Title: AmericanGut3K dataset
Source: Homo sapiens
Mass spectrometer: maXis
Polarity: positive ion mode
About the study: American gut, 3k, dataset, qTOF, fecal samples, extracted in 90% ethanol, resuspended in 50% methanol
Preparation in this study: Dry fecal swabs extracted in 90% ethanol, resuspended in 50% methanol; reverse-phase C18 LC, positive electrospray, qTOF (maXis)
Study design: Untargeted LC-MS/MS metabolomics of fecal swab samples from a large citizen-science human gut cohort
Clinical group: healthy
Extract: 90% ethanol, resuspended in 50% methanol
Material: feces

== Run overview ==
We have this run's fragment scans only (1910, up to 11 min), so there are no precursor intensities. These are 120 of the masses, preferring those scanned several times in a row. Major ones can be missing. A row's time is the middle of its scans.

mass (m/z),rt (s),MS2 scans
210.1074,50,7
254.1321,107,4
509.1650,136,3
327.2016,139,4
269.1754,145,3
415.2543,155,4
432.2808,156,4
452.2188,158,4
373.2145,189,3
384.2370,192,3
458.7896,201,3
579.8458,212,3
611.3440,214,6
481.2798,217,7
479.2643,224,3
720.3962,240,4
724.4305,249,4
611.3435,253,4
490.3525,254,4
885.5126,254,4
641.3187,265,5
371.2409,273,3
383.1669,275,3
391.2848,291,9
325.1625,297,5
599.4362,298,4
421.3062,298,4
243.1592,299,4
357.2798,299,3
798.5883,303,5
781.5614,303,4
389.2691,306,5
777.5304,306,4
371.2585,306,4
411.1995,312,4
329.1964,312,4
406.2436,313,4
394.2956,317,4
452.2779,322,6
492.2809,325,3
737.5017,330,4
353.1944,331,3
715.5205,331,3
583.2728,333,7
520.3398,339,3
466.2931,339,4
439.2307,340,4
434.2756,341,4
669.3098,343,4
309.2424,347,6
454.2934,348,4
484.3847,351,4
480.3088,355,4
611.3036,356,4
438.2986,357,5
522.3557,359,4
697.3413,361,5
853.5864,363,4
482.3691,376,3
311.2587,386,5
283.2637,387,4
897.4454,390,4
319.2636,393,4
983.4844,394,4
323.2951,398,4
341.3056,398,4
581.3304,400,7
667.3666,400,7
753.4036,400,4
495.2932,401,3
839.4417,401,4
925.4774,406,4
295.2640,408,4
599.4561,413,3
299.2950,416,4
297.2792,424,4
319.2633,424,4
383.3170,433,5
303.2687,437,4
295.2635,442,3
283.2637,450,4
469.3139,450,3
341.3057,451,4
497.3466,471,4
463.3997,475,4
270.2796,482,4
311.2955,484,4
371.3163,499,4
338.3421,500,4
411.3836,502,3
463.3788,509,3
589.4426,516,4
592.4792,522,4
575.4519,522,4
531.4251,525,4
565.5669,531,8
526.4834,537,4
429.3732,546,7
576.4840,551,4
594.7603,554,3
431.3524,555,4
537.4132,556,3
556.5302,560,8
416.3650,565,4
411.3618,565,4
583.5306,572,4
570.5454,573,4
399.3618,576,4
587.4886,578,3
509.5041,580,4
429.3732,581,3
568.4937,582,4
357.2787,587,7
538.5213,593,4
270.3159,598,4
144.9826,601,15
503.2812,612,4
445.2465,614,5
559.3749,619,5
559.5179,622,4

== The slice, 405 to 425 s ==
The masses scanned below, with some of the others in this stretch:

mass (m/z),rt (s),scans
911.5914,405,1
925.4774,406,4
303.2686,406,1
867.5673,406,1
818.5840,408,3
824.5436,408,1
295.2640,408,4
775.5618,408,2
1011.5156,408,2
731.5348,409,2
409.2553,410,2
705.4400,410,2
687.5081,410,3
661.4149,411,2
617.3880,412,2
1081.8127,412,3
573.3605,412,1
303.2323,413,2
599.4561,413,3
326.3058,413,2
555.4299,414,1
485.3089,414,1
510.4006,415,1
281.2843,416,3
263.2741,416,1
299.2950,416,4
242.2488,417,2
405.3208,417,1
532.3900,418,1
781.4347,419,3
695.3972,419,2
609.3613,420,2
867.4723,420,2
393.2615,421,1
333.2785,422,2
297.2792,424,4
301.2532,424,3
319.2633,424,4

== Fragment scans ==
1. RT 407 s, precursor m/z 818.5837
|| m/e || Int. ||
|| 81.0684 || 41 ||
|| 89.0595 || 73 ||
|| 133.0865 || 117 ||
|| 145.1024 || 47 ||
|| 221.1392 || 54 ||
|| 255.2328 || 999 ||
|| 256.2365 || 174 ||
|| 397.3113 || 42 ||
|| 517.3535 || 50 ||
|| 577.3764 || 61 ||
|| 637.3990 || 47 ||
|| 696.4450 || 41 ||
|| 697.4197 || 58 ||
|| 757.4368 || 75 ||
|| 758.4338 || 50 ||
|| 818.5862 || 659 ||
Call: Tentatively CCCCCCCCCCCCCC(=O)OCCOCCOCCOCCOCCOCCOCCOCCOCCOCCOCCOCCOCCO or a related isomer (C40H80O15, [M+NH4]+). (p = 0.67).
Peak assignments: 818.5862 = C40H84NO15+ precursor; 397.3113 = C27H41O2+; 255.2328 = C16H31O2+; 221.1392 = C10H21O5+; 133.0865 = C6H13O3+; 89.0595 = C4H9O2+

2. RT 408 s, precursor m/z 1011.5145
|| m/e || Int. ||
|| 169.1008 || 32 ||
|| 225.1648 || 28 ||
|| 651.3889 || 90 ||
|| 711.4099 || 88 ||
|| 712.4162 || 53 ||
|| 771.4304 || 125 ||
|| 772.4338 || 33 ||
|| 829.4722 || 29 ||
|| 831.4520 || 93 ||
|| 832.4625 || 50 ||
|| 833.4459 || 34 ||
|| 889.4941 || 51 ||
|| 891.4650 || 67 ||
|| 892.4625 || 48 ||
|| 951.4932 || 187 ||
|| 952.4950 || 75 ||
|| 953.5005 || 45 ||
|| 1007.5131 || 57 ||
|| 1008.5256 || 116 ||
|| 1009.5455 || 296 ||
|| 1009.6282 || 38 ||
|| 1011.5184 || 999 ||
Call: Best ion formula, uncertain: C49H80NaO20+. (p = 0.82).
Peak assignments: 1011.5184 = C49H80NaO20+ precursor; 951.4932 = C47H76NaO18+ loss of C2H4O2; 892.4625 = C41H73NaO19+•; 831.4520 = C43H68NaO14+; 771.4304 = C41H64NaO12+; 712.4162 = C39H61NaO10+•; 711.4099 = C39H60NaO10+; 651.3889 = C37H56NaO8+; 225.1648 = C17H21+; 169.1008 = C13H13+

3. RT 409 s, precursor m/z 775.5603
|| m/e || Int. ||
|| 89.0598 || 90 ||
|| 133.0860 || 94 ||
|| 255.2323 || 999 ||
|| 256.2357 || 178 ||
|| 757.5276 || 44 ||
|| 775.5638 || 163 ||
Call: Low-mass fragments fit 133.0860 C6H13O3+, 89.0598 C4H9O2+.

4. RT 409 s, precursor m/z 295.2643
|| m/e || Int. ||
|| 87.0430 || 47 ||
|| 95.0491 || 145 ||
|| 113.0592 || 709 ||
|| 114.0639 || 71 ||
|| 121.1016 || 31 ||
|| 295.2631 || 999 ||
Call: The ion is C19H35O2+. (p = 0.99).
Chance of each structure for C19H34O2 [M+H]+: tridecyl (2E,4E)-hexa-2,4-dienoate, CC=CC=CC(=O)OCCCCCCCCCCCCC (0.18); other (0.82)
Peak assignments: 295.2631 = C19H35O2+ precursor; 121.1016 = C9H13+; 113.0592 = C6H9O2+; 95.0491 = C6H7O+

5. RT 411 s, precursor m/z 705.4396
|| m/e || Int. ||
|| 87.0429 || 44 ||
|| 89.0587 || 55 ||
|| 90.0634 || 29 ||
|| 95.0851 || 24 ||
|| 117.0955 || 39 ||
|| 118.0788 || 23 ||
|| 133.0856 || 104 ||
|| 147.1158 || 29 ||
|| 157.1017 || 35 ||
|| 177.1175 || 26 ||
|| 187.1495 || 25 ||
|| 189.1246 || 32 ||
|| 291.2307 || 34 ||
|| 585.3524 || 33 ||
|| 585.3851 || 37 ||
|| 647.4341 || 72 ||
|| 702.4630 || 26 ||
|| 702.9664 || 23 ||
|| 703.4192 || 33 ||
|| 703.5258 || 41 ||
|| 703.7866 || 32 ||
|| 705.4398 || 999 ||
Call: The ion is C34H66NaO13+. This scan alone may not settle the call.

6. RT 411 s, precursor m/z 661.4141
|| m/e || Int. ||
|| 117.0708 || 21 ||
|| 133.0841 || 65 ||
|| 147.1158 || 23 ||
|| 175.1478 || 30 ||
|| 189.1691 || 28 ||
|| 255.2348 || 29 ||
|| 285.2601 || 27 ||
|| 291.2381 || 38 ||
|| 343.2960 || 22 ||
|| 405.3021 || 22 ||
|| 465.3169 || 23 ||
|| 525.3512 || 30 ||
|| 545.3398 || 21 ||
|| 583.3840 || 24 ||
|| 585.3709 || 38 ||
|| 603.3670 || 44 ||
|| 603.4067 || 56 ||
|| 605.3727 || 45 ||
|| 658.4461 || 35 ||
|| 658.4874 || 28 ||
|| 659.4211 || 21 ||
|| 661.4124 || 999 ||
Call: The ion is C32H62NaO12+. This scan alone may not settle the call.

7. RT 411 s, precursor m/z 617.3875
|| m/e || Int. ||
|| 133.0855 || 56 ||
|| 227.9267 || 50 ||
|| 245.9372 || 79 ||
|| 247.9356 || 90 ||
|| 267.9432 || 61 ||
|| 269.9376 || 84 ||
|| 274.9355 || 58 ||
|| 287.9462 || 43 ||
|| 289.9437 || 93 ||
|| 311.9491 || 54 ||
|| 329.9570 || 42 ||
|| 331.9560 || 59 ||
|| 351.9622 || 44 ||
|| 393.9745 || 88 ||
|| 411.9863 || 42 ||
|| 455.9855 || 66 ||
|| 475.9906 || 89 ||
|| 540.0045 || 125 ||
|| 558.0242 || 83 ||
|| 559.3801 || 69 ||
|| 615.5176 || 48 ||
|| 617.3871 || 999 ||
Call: Best ion formula, uncertain: C30H58NaO11+. This scan alone may not settle the call.

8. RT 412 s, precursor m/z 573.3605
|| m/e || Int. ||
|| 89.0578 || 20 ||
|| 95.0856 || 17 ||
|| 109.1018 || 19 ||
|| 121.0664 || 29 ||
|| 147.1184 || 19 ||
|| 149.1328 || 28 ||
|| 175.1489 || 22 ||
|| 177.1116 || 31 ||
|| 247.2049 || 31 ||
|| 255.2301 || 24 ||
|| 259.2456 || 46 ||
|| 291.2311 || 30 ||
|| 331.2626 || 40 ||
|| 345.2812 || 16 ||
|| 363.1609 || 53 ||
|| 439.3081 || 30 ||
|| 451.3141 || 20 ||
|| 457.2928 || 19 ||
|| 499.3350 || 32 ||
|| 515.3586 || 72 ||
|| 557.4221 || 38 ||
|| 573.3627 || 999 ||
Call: The ion is C28H54NaO10+. This scan alone may not settle the call.

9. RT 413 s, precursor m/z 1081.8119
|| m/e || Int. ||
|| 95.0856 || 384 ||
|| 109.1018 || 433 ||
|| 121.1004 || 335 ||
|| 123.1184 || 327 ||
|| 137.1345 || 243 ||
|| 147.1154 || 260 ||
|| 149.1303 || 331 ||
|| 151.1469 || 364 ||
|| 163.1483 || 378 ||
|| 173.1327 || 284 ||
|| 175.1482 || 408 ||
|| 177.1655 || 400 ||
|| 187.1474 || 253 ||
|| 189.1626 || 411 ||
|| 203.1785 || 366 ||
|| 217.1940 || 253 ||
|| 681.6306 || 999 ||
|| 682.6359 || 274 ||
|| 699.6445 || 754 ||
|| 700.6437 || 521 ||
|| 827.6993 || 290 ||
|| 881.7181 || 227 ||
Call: Low-mass fragments fit 173.1327 C13H17+, 163.1483 C12H19+, 109.1018 C8H13+, 95.0856 C7H11+.

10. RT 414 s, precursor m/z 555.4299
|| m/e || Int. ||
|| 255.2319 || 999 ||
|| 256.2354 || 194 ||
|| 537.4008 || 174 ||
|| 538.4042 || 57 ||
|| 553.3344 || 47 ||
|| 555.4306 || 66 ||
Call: Tentative formulas, best first: C30H59N4O3S+, score 0.10.

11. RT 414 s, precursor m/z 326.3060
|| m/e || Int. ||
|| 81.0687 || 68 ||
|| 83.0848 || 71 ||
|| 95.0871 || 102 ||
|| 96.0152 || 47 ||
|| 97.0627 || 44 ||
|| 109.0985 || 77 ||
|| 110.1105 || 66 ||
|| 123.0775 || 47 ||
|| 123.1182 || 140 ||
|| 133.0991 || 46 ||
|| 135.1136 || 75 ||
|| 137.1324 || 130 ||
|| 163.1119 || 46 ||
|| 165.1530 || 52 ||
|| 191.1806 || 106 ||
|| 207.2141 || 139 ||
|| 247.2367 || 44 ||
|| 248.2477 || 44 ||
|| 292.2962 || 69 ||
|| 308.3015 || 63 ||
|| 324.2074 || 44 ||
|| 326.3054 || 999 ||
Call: Best ion formula, uncertain: C20H40NO2+.

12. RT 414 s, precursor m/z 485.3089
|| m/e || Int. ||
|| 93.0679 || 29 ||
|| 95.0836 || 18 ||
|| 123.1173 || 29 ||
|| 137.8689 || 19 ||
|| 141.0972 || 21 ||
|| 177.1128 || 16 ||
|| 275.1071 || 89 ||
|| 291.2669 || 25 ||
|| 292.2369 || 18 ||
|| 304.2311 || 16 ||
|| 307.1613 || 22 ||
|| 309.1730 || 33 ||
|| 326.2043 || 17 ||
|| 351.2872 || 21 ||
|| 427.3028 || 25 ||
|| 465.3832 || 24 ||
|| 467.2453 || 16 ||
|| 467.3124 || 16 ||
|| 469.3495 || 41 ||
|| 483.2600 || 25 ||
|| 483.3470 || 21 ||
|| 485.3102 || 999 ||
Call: Best ion formula, uncertain: C24H46NaO8+. This scan alone may not settle the call.

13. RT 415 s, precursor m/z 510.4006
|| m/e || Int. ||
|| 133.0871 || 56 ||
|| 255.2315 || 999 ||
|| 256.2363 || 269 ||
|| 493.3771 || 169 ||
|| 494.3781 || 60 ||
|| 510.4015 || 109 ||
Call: Best ion formula, uncertain: C26H56NO8+. This spectrum alone may not be enough to confirm it. (p = 0.70).
Peak assignments: 510.4015 = C26H56NO8+ precursor; 255.2315 = C16H31O2+

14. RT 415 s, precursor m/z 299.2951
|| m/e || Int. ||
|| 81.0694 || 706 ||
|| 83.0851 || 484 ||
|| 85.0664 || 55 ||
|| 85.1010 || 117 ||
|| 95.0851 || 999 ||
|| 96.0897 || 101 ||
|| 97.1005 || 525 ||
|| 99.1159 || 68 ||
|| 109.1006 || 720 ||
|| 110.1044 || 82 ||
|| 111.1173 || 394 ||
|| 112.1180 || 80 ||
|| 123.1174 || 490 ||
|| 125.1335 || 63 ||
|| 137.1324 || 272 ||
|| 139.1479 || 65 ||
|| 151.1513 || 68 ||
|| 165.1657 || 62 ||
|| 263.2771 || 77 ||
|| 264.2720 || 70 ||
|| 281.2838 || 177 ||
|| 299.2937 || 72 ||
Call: The ion is C19H39O2+. (p = 1.00).
Peak assignments: 299.2937 = C19H39O2+ precursor; 281.2838 = C19H37O+ loss of H2O; 139.1479 = C10H19+; 137.1324 = C10H17+; 125.1335 = C9H17+; 123.1174 = C9H15+; 111.1173 = C8H15+; 109.1006 = C8H13+; 97.1005 = C7H13+; 95.0851 = C7H11+; 85.1010 = C6H13+; 83.0851 = C6H11+; 81.0694 = C6H9+

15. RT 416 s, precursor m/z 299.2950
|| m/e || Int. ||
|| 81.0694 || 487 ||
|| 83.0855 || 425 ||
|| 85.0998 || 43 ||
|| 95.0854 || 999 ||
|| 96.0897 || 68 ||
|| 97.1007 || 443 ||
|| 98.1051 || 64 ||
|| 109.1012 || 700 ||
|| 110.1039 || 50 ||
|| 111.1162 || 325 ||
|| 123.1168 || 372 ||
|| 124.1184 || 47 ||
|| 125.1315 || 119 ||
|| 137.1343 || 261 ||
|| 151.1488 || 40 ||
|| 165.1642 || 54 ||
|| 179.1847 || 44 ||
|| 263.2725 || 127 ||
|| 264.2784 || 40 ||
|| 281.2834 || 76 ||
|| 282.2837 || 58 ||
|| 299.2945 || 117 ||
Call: The ion is C19H39O2+. (p = 1.00).
Peak assignments: 299.2945 = C19H39O2+ precursor; 281.2834 = C19H37O+ loss of H2O; 263.2725 = C19H35+ loss of 2 H2O; 151.1488 = C11H19+; 123.1168 = C9H15+; 111.1162 = C8H15+; 109.1012 = C8H13+; 97.1007 = C7H13+; 95.0854 = C7H11+; 83.0855 = C6H11+; 81.0694 = C6H9+

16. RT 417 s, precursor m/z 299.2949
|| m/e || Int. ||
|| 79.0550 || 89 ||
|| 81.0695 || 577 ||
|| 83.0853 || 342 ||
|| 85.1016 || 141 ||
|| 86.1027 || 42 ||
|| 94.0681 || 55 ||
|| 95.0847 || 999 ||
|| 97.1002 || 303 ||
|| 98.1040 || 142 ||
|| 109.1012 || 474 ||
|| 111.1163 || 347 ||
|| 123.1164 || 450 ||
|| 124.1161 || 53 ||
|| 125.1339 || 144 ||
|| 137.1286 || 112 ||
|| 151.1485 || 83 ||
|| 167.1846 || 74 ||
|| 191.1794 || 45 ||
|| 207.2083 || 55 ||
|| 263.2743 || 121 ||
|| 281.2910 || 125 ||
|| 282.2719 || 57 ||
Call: Likely formula C19H38O2 ([M+H]+, ion C19H39O2+). (p = 0.91).
Chance of each structure for C19H38O2 [M+H]+: 10-hydroxynonadecan-2-one, CCCCCCCCCC(O)CCCCCCCC(C)=O (0.10); 11-hydroxynonadecan-2-one, CCCCCCCCC(O)CCCCCCCCC(C)=O (0.03); other (0.87)
Peak assignments: 263.2743 = C19H35+ loss of 2 H2O; 151.1485 = C11H19+; 123.1164 = C9H15+; 111.1163 = C8H15+; 109.1012 = C8H13+; 95.0847 = C7H11+; 85.1016 = C6H13+; 83.0853 = C6H11+; 81.0695 = C6H9+; 79.0550 = C6H7+

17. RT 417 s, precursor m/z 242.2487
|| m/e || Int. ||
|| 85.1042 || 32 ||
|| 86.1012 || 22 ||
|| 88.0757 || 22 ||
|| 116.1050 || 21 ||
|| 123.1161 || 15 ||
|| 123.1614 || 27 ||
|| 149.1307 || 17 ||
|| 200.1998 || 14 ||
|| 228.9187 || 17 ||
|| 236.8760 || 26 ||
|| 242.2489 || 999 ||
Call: The ion is C15H32NO+. This scan alone may not settle the call.

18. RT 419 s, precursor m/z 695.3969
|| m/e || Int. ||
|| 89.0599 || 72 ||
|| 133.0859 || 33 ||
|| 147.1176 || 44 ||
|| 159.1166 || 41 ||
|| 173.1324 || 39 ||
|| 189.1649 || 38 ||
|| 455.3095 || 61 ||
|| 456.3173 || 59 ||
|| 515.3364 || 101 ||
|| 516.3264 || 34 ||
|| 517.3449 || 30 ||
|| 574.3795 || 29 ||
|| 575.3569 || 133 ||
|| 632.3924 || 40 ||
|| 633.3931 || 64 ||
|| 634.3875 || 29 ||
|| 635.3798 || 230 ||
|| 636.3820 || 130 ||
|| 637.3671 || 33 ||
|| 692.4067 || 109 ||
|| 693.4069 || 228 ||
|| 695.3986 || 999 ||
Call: Best ion formula, uncertain: C35H60NaO12+. This scan alone may not settle the call.

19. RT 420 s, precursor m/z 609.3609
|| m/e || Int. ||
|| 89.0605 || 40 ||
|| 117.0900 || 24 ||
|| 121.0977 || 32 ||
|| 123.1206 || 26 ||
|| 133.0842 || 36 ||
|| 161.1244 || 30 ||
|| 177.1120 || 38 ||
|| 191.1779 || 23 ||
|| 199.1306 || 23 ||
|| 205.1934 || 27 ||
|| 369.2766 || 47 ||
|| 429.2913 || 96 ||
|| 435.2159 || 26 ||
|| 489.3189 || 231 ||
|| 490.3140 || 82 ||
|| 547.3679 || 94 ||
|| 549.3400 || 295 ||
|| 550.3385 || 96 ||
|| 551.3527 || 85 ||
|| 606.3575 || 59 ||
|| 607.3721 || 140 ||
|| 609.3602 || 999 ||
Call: Mass differences fit C2H4O2 to 549.3400. Low-mass fragments fit 121.0977 C4H13N2O2+.

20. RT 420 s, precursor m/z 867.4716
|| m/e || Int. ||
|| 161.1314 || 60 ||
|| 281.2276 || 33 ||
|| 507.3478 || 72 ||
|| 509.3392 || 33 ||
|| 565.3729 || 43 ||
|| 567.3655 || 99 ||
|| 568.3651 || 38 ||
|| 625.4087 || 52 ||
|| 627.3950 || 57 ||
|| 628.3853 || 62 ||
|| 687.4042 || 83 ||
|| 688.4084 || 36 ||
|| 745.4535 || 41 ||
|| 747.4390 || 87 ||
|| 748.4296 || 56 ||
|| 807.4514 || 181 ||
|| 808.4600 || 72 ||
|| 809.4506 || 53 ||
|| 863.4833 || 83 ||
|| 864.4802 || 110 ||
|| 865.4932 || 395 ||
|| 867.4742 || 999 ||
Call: Mass differences fit C2H4O2 to 807.4514.

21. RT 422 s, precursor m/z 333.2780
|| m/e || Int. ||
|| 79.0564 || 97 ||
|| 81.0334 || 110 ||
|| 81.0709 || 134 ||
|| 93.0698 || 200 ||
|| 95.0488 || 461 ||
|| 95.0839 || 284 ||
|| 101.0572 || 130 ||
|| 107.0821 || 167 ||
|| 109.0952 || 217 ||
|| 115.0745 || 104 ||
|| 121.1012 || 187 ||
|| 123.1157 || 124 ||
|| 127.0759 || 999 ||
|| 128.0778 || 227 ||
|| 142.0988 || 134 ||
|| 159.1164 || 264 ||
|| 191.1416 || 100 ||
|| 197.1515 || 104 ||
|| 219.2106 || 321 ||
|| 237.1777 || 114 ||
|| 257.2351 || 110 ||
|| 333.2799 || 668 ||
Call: Best ion formula, uncertain: C22H37O2+. This scan alone may not settle the call. (p = 0.84).
Chance of each structure for C22H36O2 [M+H]+: Ganaxolone, CC(=O)C1CCC2C3CCC4CC(C)(O)CCC4(C)C3CCC12C (0.23); CCCOC1CCC2C3CCC4=CC(O)CCC4(C)C3CCC12C (0.03); other (0.74)
Peak assignments: 333.2799 = C22H37O2+ precursor; 219.2106 = C16H27+; 159.1164 = C12H15+; 127.0759 = C7H11O2+; 121.1012 = C9H13+; 115.0745 = C6H11O2+; 95.0488 = C6H7O+; 93.0698 = C7H9+; 81.0709 = C6H9+; 81.0334 = C5H5O+

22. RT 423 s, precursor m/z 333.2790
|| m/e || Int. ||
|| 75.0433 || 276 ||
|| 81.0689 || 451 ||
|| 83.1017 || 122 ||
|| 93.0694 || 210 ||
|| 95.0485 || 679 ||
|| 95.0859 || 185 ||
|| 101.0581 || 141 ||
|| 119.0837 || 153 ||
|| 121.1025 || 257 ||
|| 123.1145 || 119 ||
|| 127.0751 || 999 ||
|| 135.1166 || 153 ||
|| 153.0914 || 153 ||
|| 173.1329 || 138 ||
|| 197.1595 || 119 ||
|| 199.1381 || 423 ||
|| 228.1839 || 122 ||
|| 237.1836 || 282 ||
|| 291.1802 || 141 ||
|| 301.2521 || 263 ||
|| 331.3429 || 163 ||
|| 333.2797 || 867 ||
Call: The ion is C22H37O2+. (p = 0.98).
Chance of each structure for C22H36O2 [M+H]+: Ganaxolone, CC(=O)C1CCC2C3CCC4CC(C)(O)CCC4(C)C3CCC12C (0.47); other (0.53)
Peak assignments: 333.2797 = C22H37O2+ precursor; 301.2521 = C21H33O+ loss of CH4O; 173.1329 = C13H17+; 153.0914 = C9H13O2+; 135.1166 = C10H15+; 127.0751 = C7H11O2+; 95.0859 = C7H11+; 95.0485 = C6H7O+; 93.0694 = C7H9+; 75.0433 = C3H7O2+

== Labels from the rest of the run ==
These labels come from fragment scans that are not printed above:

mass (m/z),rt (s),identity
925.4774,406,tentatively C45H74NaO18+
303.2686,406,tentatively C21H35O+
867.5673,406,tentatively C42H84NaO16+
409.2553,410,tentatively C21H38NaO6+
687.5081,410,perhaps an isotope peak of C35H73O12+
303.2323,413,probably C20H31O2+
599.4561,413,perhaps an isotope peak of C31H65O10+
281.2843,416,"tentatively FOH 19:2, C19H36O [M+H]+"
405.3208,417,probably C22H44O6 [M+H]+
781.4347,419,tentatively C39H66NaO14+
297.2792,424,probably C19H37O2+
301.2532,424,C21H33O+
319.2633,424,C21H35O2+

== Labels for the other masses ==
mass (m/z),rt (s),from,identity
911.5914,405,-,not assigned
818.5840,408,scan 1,"tentatively CCCCCCCCCCCCCC(=O)OCCOCCOCCOCCOCCOCCOCCOCCOCCOCCOCCOCCOCCO or an isomer, C40H80O15 [M+NH4]+, usually a lab contaminant"
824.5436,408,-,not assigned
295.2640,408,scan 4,C19H35O2+
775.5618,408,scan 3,not assigned
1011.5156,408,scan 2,tentatively C49H80NaO20+
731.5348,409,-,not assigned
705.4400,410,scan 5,probably C34H66NaO13+
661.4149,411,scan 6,probably C32H62NaO12+
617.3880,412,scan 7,tentatively C30H58NaO11+
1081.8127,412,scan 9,not assigned
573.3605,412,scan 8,probably C28H54NaO10+
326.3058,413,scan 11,tentatively C20H40NO2+
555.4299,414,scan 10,not assigned
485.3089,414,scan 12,tentatively C24H46NaO8+
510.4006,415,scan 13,tentatively C26H56NO8+
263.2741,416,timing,probably [M+H-H2O]+ of the molecule that gives 281.2843 (tentatively FOH 19:2)
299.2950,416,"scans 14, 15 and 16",probably C19H38O2 [M+H]+
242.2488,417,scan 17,probably C15H32NO+
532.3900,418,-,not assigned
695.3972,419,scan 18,tentatively C35H60NaO12+
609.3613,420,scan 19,not assigned
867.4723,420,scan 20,not assigned
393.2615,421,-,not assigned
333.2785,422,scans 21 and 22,tentatively C22H37O2+

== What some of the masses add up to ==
- At 416 s, 2 masses probably come from one molecule, tentatively FOH 19:2 (C19H36O): 281.2843 [M+H]+ and 263.2741 [M+H-H2O]+.